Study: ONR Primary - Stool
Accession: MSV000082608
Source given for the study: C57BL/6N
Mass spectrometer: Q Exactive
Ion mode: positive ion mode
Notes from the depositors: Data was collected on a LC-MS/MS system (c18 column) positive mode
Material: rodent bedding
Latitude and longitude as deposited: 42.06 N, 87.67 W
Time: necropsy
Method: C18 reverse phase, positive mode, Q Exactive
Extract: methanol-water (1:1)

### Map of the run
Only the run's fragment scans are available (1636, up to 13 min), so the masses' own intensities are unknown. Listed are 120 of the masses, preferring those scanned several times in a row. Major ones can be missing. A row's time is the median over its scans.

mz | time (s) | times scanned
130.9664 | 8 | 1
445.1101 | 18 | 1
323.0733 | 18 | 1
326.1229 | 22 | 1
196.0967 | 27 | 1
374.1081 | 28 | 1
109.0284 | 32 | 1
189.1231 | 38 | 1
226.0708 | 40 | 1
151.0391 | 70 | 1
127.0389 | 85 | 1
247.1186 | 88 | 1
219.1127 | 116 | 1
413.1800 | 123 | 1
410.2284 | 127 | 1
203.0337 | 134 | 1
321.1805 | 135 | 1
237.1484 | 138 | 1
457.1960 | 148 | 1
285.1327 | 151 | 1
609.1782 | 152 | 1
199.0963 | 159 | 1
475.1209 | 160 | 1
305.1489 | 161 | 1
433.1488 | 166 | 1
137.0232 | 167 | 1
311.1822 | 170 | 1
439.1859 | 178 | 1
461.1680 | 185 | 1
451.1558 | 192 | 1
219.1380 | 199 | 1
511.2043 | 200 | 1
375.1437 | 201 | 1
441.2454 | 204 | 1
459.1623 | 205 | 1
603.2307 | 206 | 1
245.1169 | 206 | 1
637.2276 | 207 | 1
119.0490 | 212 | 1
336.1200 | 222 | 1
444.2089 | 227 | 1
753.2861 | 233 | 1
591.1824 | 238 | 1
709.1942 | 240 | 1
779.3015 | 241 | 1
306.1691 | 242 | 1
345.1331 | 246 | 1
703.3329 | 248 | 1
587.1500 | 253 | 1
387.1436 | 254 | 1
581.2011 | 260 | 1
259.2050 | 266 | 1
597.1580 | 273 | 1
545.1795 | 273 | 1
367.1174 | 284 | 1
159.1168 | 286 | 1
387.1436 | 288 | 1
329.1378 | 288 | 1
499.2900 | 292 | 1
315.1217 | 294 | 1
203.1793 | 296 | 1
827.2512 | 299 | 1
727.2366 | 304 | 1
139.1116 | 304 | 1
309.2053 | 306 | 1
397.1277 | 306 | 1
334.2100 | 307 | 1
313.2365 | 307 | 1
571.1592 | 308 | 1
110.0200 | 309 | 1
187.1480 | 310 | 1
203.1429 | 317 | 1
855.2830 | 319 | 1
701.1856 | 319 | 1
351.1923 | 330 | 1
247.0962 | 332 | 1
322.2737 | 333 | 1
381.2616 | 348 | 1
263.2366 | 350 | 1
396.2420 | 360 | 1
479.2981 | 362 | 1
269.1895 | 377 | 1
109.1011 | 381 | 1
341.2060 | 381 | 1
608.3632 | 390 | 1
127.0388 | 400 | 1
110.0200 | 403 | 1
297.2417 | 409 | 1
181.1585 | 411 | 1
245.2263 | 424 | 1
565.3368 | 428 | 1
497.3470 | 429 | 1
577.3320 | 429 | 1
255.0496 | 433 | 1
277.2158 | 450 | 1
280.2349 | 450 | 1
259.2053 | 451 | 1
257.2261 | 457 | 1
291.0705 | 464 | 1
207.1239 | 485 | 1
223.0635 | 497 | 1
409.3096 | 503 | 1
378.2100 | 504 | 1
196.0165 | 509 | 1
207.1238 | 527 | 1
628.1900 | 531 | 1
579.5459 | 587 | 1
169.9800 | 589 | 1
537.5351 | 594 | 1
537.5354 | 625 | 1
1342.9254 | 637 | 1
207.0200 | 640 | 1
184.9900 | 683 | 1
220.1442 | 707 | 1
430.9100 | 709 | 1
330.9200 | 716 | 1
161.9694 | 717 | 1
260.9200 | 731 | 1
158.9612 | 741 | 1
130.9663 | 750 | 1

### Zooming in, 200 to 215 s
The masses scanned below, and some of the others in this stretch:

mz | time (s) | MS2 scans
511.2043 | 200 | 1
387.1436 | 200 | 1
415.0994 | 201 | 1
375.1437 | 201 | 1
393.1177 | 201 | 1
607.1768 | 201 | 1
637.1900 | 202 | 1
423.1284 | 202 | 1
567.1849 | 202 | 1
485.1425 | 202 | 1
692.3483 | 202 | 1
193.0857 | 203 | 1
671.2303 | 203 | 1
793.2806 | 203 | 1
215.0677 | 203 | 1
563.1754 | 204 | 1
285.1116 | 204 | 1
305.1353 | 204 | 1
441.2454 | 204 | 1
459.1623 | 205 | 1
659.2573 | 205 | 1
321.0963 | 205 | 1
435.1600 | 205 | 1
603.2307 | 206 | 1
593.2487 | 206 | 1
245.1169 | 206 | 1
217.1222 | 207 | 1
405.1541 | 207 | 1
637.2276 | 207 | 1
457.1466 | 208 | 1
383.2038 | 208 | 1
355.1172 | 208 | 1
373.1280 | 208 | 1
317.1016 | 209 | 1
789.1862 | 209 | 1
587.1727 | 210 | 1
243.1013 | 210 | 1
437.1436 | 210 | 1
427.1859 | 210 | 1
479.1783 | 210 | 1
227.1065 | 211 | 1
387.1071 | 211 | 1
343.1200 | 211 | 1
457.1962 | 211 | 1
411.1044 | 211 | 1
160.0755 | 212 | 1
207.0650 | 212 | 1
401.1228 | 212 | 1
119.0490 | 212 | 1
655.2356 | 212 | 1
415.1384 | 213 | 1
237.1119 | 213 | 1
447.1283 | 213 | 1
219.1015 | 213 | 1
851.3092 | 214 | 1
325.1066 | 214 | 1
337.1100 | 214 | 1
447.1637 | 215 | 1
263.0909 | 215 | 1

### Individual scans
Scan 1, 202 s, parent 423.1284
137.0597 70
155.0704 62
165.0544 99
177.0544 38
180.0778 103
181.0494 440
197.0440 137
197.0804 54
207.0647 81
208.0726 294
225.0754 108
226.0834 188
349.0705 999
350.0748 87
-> Ion formula probably C20H23O10+. This ion alone may not settle the call.
Peak assignments:
137.0597 = C8H9O2+
155.0704 = C8H11O3+
165.0544 = C9H9O3+
180.0778 = C10H12O3+•
181.0494 = C9H9O4+
197.0440 = C9H9O5+
197.0804 = C10H13O4+
207.0647 = C11H11O4+
208.0726 = C11H12O4+•
225.0754 = C11H13O5+
226.0834 = C11H14O5+•

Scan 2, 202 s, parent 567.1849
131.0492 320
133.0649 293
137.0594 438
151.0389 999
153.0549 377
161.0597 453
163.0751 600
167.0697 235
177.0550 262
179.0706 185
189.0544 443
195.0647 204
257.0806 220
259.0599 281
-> Ranked ion formulas (unconfirmed): C30H31O11+ 0.80. If right, neutral C30H30O11, [M+H]+. If C30H31O11+: assigned product ions: 259.0599 C14H11O5+, 257.0806 C15H13O4+, 195.0647 C10H11O4+, 189.0544 C11H9O3+, 179.0706 C10H11O3+, 177.0550 C10H9O3+, 167.0697 C9H11O3+, 163.0751 C10H11O2+, 161.0597 C10H9O2+, 153.0549 C8H9O3+, 151.0389 C8H7O3+, 137.0594 C8H9O2+, 133.0649 C9H9O+, 131.0492 C9H7O+.

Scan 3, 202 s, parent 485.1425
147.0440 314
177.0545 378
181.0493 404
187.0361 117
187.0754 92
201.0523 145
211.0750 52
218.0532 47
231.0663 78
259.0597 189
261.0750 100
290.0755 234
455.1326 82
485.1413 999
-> Likely formula C23H26O10 ([M+Na]+, ion C23H26NaO10+).
Peak assignments:
147.0440 = C9H7O2+
177.0545 = C10H9O3+
181.0493 = C9H9O4+
187.0361 = C9H8NaO3+
187.0754 = C12H11O2+
201.0523 = C10H10NaO3+
211.0750 = C14H11O2+
259.0597 = C14H11O5+
261.0750 = C14H13O5+
290.0755 = C13H15NaO6+•
455.1326 = C22H24NaO9+ (loss of CH2O)
485.1413 = precursor

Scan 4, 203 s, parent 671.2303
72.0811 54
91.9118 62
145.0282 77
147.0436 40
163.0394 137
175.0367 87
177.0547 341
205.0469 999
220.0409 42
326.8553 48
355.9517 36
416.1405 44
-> Ion formula probably C32H40NaO14+.
Peak assignments:
145.0282 = C9H5O2+
147.0436 = C9H7O2+
163.0394 = C9H7O3+
175.0367 = C8H8NaO3+
177.0547 = C10H9O3+
205.0469 = C9H10NaO4+

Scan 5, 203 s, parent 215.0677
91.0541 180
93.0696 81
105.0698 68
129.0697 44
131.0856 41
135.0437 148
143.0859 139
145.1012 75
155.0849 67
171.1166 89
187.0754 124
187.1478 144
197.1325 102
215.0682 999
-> Ion formula probably C11H12NaO3+.
Peak assignments:
91.0541 = C7H7+
93.0696 = C7H9+
105.0698 = C8H9+
129.0697 = C10H9+ (loss of CH3NaO3)
131.0856 = C10H11+ (loss of CHNaO3)
135.0437 = C8H7O2+ (loss of C3H5NaO)
215.0682 = precursor

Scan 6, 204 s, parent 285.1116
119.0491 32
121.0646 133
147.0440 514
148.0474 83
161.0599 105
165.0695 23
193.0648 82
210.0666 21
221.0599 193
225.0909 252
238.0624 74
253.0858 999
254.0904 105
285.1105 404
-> Ion formula C17H17O4+; adduct and structure open.
Peak assignments:
121.0646 = C8H9O+
147.0440 = C9H7O2+
161.0599 = C10H9O2+
193.0648 = C14H9O+ (loss of C3H8O3)
221.0599 = C15H9O2+
225.0909 = C15H13O2+ (loss of C2H4O2)
253.0858 = C16H13O3+ (loss of CH4O)
285.1105 = precursor

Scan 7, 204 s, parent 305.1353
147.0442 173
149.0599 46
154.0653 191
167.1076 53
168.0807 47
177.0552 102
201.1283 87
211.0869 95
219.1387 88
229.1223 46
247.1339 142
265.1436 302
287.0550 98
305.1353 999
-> Ion formula probably C15H22NaO5+. This ion alone may not settle the call.
Peak assignments:
147.0442 = C9H7O2+
149.0599 = C9H9O2+
177.0552 = C10H9O3+
219.1387 = C14H19O2+ (loss of CH3NaO3)
229.1223 = C15H17O2+
265.1436 = C15H21O4+ (loss of HNaO)
305.1353 = precursor

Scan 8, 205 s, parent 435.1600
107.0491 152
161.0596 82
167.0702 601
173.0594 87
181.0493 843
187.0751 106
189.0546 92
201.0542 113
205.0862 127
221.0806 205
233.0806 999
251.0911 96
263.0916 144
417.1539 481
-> Ranked ion formulas (unconfirmed): C17H27N2O11+ 0.63. If right, neutral C17H26N2O11, [M+H]+. If C17H27N2O11+: fragments: 263.0916 C14H15O5+, 251.0911 C13H15O5+, 233.0806 C13H13O4+, 221.0806 C12H13O4+, 205.0862 C12H13O3+, 201.0542 C12H9O3+, 189.0546 C11H9O3+, 187.0751 C12H11O2+, 181.0493 C9H9O4+, 173.0594 C11H9O2+, 167.0702 C9H11O3+, 161.0596 C10H9O2+, 107.0491 C7H7O+.

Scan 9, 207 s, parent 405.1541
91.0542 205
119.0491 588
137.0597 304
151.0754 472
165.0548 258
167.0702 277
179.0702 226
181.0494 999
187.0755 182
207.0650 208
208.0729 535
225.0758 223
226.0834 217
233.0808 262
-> Likely formula C21H24O8 ([M+H]+, ion C21H25O8+).
Peak assignments:
91.0542 = C7H7+
119.0491 = C8H7O+
137.0597 = C8H9O2+
151.0754 = C9H11O2+
165.0548 = C9H9O3+
167.0702 = C9H11O3+
179.0702 = C10H11O3+
181.0494 = C9H9O4+
187.0755 = C12H11O2+
207.0650 = C11H11O4+
208.0729 = C11H12O4+•
225.0758 = C11H13O5+
226.0834 = C11H14O5+•
233.0808 = C13H13O4+
Ranked candidates for C21H24O8 [M+H]+:
COc1cc(C=CCO)ccc1OC(CO)C(=O)c1cc(OC)c(O)c(OC)c1 (in silico): 14%
something else: 86%

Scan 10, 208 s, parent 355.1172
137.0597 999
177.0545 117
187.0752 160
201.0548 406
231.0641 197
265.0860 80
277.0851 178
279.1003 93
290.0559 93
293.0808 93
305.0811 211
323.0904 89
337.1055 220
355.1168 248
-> Likely formula C20H18O6 ([M+H]+, ion C20H19O6+).
Peak assignments:
137.0597 = C8H9O2+
177.0545 = C10H9O3+
187.0752 = C12H11O2+
201.0548 = C12H9O3+
231.0641 = C13H11O4+
265.0860 = C17H13O3+ (loss of C3H6O3)
277.0851 = C18H13O3+ (loss of C2H6O3)
293.0808 = C18H13O4+ (loss of C2H6O2)
305.0811 = C19H13O4+
323.0904 = C19H15O5+ (loss of CH4O)
355.1168 = precursor

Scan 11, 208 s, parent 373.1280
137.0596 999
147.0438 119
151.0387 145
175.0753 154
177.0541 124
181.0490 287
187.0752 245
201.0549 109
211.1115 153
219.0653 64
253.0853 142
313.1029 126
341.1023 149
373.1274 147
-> Ion formula C20H21O7+; adduct and structure open.
Peak assignments:
137.0596 = C8H9O2+
147.0438 = C9H7O2+
151.0387 = C8H7O3+
175.0753 = C11H11O2+
177.0541 = C10H9O3+
181.0490 = C9H9O4+
187.0752 = C12H11O2+
201.0549 = C12H9O3+
211.1115 = C15H15O+
219.0653 = C12H11O4+
253.0853 = C16H13O3+
341.1023 = C19H17O6+ (loss of CH4O)
373.1274 = precursor

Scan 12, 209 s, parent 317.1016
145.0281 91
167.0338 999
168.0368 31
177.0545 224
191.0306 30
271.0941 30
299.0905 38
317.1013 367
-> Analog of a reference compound (COc1cc(C=CC(=O)c2c(O)cc(C)oc2=O)ccc1O); mass difference +14.0157, +CH2. 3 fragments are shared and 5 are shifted. So [M+H]+ of C17H16O6. The scaffold is a hypothesis.
Peak assignments:
145.0281 = C9H5O2+
167.0338 = C8H7O4+
177.0545 = C10H9O3+
299.0905 = C17H15O5+ (loss of H2O)
317.1013 = precursor

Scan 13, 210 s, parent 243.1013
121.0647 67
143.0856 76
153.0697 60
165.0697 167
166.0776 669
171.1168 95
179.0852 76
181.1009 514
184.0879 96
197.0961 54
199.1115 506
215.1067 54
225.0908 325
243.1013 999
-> Ion formula C15H15O3+; adduct and structure open.
Peak assignments:
121.0647 = C8H9O+
143.0856 = C11H11+
153.0697 = C12H9+ (loss of C3H6O3)
165.0697 = C13H9+ (loss of C2H6O3)
166.0776 = C13H10+•
171.1168 = C13H15+ (loss of C2O3)
179.0852 = C14H11+ (loss of CH2O2 + H2O)
181.1009 = C14H13+ (loss of CH2O3)
184.0879 = C13H12O+•
197.0961 = C14H13O+ (loss of CH2O2)
199.1115 = C14H15O+ (loss of CO2)
215.1067 = C14H15O2+ (loss of CO)
225.0908 = C15H13O2+ (loss of H2O)
243.1013 = precursor

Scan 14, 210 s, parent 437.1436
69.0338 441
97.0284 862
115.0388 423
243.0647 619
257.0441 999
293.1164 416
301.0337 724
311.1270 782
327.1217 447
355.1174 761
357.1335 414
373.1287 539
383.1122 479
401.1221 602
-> Likely formula C21H24O10 ([M+H]+, ion C21H25O10+).
Peak assignments:
69.0338 = C4H5O+
97.0284 = C5H5O2+
115.0388 = C5H7O3+
243.0647 = C14H11O4+
257.0441 = C14H9O5+
293.1164 = C19H17O3+
311.1270 = C19H19O4+
327.1217 = C19H19O5+
355.1174 = C20H19O6+
357.1335 = C20H21O6+ (loss of CH4O4)
373.1287 = C20H21O7+ (loss of CH2O2 + H2O)
383.1122 = C21H19O7+ (loss of 3 H2O)
401.1221 = C21H21O8+ (loss of 2 H2O)

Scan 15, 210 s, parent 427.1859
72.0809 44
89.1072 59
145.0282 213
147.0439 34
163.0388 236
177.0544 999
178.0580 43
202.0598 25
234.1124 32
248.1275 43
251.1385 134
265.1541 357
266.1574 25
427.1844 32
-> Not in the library, but it fragments like Diferuloyl putrescine (COc1cc(C=CC(=O)NCCCCNC(=O)C=Cc2ccc(O)c(OC)c2)ccc1O) offset by -14.0157 = -CH2. 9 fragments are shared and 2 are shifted. So [M+H]+ of C23H26N2O6. The scaffold is a hypothesis.
Peak assignments:
145.0282 = C9H5O2+
163.0388 = C9H7O3+
177.0544 = C10H9O3+
234.1124 = C13H16NO3+
248.1275 = C14H18NO3+
251.1385 = C13H19N2O3+
265.1541 = C14H21N2O3+
427.1844 = precursor

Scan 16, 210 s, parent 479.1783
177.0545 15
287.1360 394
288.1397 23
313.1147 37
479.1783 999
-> Likely formula C24H28N2O7 ([M+Na]+, ion C24H28N2NaO7+). Class: Cinnamic acids and derivatives.
Peak assignments:
287.1360 = C14H20N2NaO3+
313.1147 = C15H18N2NaO4+
479.1783 = precursor

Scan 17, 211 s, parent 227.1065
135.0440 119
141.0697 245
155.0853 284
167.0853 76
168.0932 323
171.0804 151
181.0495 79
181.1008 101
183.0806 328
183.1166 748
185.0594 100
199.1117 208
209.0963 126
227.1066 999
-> Ion formula C15H15O2+; adduct and structure open.
Peak assignments:
135.0440 = C8H7O2+ (loss of C7H8)
141.0697 = C11H9+ (loss of C4H6O2)
155.0853 = C12H11+ (loss of C3H4O2)
167.0853 = C13H11+ (loss of C2H4O2)
168.0932 = C13H12+•
171.0804 = C12H11O+ (loss of C3H4O)
181.1008 = C14H13+ (loss of CH2O2)
183.0806 = C13H11O+ (loss of C2H4O)
183.1166 = C14H15+ (loss of CO2)
185.0594 = C12H9O2+ (loss of C3H6)
199.1117 = C14H15O+ (loss of CO)
209.0963 = C15H13O+ (loss of H2O)
227.1066 = precursor

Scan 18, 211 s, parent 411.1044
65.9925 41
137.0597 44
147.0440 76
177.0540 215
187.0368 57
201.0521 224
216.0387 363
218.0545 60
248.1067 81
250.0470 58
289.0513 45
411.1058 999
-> Likely formula C20H20O8 ([M+Na]+, ion C20H20NaO8+).
Peak assignments:
137.0597 = C8H9O2+
147.0440 = C9H7O2+
177.0540 = C10H9O3+
187.0368 = C9H8NaO3+
201.0521 = C10H10NaO3+
216.0387 = C10H9NaO4+•
218.0545 = C10H11NaO4+•
250.0470 = C12H10O6+•
411.1058 = precursor
Ranked candidates for C20H20O8 [M+Na]+:
COc1cc(C(=O)C(CO)Oc2ccc(C=CC(=O)O)cc2OC)ccc1O (in silico): 15%
COC1=C(O)C=CC(C=CC(=O)O)(Oc2ccc(C=CC(=O)O)cc2OC)C1: 3%
something else: 82%

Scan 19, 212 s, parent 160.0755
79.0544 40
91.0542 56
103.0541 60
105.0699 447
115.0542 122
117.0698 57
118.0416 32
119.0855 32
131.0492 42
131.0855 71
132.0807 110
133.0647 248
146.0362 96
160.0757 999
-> Ion formula C10H10NO+; adduct and structure open.
Peak assignments:
79.0544 = C6H7+ (loss of C4H3NO)
91.0542 = C7H7+ (loss of C3H3NO)
103.0541 = C8H7+ (loss of C2H3NO)
105.0699 = C8H9+ (loss of C2HNO)
115.0542 = C9H7+ (loss of CH3NO)
117.0698 = C9H9+ (loss of HNCO)
131.0492 = C9H7O+ (loss of CH3N)
132.0807 = C9H10N+ (loss of CO)
133.0647 = C9H9O+ (loss of HCN)
160.0757 = precursor

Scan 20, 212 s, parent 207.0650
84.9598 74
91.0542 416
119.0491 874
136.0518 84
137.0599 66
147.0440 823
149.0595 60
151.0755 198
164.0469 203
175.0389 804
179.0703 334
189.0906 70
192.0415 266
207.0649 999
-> Ion formula C11H11O4+; adduct and structure open. Class: Cinnamic acids and derivatives.
Peak assignments:
91.0542 = C7H7+
119.0491 = C8H7O+ (loss of C3H4O3)
137.0599 = C8H9O2+ (loss of C3H2O2)
147.0440 = C9H7O2+ (loss of C2H4O2)
149.0595 = C9H9O2+ (loss of C2H2O2)
151.0755 = C9H11O2+ (loss of C2O2)
164.0469 = C9H8O3+•
175.0389 = C10H7O3+ (loss of CH4O)
179.0703 = C10H11O3+ (loss of CO)
192.0415 = C10H8O4+•
207.0649 = precursor

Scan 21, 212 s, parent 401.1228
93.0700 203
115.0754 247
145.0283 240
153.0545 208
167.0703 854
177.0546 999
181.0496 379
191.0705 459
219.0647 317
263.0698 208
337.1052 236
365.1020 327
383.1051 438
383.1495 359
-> Ion formula probably C21H21O8+.
Peak assignments:
93.0700 = C7H9+
115.0754 = C6H11O2+
145.0283 = C9H5O2+
153.0545 = C8H9O3+
167.0703 = C9H11O3+
177.0546 = C10H9O3+
181.0496 = C9H9O4+
191.0705 = C11H11O3+
219.0647 = C12H11O4+
263.0698 = C17H11O3+
365.1020 = C21H17O6+ (loss of 2 H2O)

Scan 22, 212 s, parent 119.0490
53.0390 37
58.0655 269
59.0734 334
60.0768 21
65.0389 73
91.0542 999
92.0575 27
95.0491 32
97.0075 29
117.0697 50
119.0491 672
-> Ion formula C8H7O+; adduct and structure open. May be an in-source fragment.
Peak assignments:
65.0389 = C5H5+ (loss of C3H2O)
91.0542 = C7H7+ (loss of CO)
119.0491 = precursor

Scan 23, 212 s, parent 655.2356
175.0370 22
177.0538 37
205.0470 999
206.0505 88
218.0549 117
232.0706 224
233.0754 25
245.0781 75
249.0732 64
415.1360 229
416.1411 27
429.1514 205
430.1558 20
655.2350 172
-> Likely formula C32H40O13 ([M+Na]+, ion C32H40NaO13+).
Peak assignments:
205.0470 = C9H10NaO4+
218.0549 = C10H11NaO4+•
232.0706 = C11H13NaO4+•
245.0781 = C12H14NaO4+
249.0732 = C11H14NaO5+
415.1360 = C20H24NaO8+
429.1514 = C21H26NaO8+
655.2350 = precursor
Ranked candidates for C32H40O13 [M+Na]+:
COc1cc(C(O)C(CO)Oc2c(OC)cc(C(O)C(CO)Oc3c(OC)cc(C=CCO)cc3OC)cc2OC)ccc1O (in silico): 8%
COc1cc(C(O)C(CO)Oc2c(OC)cc(C=CCO)cc2OC)ccc1OC(CO)C(O)c1cc(OC)c(O)c(OC)c1 (in silico): 3%
something else: 89%

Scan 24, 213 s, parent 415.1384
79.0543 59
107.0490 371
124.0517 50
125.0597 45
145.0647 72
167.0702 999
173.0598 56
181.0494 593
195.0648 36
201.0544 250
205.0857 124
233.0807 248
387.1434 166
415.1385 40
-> Ion formula C22H23O8+; adduct and structure open.
Peak assignments:
79.0543 = C6H7+
107.0490 = C7H7O+
125.0597 = C7H9O2+
145.0647 = C10H9O+
167.0702 = C9H11O3+
173.0598 = C11H9O2+
181.0494 = C9H9O4+
201.0544 = C12H9O3+
205.0857 = C12H13O3+
233.0807 = C13H13O4+
387.1434 = C21H23O7+ (loss of CO)
415.1385 = precursor

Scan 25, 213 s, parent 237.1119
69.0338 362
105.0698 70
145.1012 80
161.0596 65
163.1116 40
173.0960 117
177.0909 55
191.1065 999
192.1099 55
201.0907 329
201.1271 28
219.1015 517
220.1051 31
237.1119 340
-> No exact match. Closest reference: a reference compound, CC(C(=O)O)=C1CCC2(C)CCC(O)C(C)C2C1=O ([M+H]+ 267.1591), shifted by -30.0470 (-C2H6). 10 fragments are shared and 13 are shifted. Ion C13H17O4+, neutral C13H16O4. The scaffold is a hypothesis.
Peak assignments:
69.0338 = C4H5O+
105.0698 = C8H9+
145.1012 = C11H13+ (loss of C2H4O4)
163.1116 = C11H15O+ (loss of C2H2O3)
173.0960 = C12H13O+ (loss of CH2O2 + H2O)
177.0909 = C11H13O2+ (loss of C2H4O2)
191.1065 = C12H15O2+ (loss of CH2O2)
201.0907 = C13H13O2+ (loss of 2 H2O)
219.1015 = C13H15O3+ (loss of H2O)
237.1119 = precursor

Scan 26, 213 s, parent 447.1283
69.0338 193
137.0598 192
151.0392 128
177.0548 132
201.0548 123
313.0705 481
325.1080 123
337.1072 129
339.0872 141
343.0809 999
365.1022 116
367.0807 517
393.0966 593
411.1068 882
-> Ion formula C22H23O10+; adduct and structure open. Class: Flavonoids.
Peak assignments:
69.0338 = C4H5O+
137.0598 = C8H9O2+
151.0392 = C8H7O3+
177.0548 = C10H9O3+
201.0548 = C12H9O3+
313.0705 = C17H13O6+
325.1080 = C19H17O5+
337.1072 = C20H17O5+
339.0872 = C19H15O6+
343.0809 = C18H15O7+
365.1022 = C21H17O6+
367.0807 = C20H15O7+
393.0966 = C22H17O7+ (loss of 3 H2O)
411.1068 = C22H19O8+ (loss of 2 H2O)

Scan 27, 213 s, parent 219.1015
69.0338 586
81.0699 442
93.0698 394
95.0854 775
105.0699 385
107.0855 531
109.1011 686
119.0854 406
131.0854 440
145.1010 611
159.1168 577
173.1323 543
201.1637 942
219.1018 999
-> Comes out with scan 25, and the two masses fit one molecule, C13H16O4, as [M+H]+ there and [M+H-H2O]+ here. That would make the ion C13H15O3+.
Peak assignments:
69.0338 = C4H5O+
81.0699 = C6H9+
93.0698 = C7H9+
95.0854 = C7H11+
105.0699 = C8H9+
107.0855 = C8H11+
119.0854 = C9H11+
131.0854 = C10H11+ (loss of C3H4O3)
145.1010 = C11H13+ (loss of C2H2O3)
219.1018 = precursor

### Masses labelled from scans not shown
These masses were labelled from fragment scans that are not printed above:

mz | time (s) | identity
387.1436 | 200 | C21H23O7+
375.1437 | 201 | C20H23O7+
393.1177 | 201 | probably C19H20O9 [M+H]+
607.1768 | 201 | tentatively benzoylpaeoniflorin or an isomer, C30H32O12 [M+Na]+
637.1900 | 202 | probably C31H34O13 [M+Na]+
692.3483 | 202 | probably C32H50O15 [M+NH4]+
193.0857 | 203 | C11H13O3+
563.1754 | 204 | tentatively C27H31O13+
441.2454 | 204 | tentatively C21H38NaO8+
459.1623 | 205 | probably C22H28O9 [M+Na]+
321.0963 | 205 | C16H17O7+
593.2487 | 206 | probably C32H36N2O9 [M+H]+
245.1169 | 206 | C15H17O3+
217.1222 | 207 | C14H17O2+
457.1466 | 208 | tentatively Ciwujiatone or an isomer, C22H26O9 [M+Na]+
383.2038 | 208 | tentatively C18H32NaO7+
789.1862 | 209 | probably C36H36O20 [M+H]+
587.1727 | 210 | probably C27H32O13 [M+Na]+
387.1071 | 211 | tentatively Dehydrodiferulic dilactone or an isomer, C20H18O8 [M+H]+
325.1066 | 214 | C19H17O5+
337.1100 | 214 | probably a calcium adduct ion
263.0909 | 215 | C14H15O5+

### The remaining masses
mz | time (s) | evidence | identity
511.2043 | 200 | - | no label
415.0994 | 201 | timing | probably [M+Na]+ of the molecule that gives 393.1177 (C19H20O9)
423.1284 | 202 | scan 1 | tentatively C20H23O10+
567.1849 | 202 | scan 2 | no label
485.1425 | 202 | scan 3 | probably C23H26O10 [M+Na]+
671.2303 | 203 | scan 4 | tentatively C32H40NaO14+
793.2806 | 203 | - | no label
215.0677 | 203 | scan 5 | tentatively C11H12NaO3+
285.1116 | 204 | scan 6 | C17H17O4+
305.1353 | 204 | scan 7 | tentatively C15H22NaO5+
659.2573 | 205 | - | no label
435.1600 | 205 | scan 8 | no label
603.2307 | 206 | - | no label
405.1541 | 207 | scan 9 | probably C21H24O8 [M+H]+
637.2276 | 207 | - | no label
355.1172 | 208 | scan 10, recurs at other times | probably C20H18O6 [M+H]+ (perhaps background, or a peak's tail)
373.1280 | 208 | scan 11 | C20H21O7+
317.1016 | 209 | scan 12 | probably C17H16O6 [M+H]+
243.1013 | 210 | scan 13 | C15H15O3+
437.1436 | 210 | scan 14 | probably C21H24O10 [M+H]+
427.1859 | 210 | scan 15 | probably C23H26N2O6 [M+H]+
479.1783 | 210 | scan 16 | probably C24H28N2O7 [M+Na]+
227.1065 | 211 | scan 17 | C15H15O2+
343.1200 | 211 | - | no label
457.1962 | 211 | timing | probably [M+H]+ of the molecule that gives 479.1783 (C24H28N2O7)
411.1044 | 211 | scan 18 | probably C20H20O8 [M+Na]+
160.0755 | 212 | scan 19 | C10H10NO+
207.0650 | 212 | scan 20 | C11H11O4+
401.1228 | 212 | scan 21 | tentatively C21H21O8+
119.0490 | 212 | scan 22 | C8H7O+
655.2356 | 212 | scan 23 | probably C32H40O13 [M+Na]+
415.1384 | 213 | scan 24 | C22H23O8+
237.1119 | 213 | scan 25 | probably C13H16O4 [M+H]+
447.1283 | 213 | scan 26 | C22H23O10+
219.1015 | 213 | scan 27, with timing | probably [M+H-H2O]+ of the molecule that gives 237.1119 (C13H16O4)
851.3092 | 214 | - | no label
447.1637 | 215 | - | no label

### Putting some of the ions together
- At 201 s, 2 masses probably come from one molecule, C19H20O9: 393.1177 [M+H]+ and 415.0994 [M+Na]+.
- At 210 s, 2 masses probably come from one molecule, C24H28N2O7: 479.1783 [M+Na]+ and 457.1962 [M+H]+.
- At 213 s, 2 masses probably come from one molecule, C13H16O4: 237.1119 [M+H]+ and 219.1015 [M+H-H2O]+.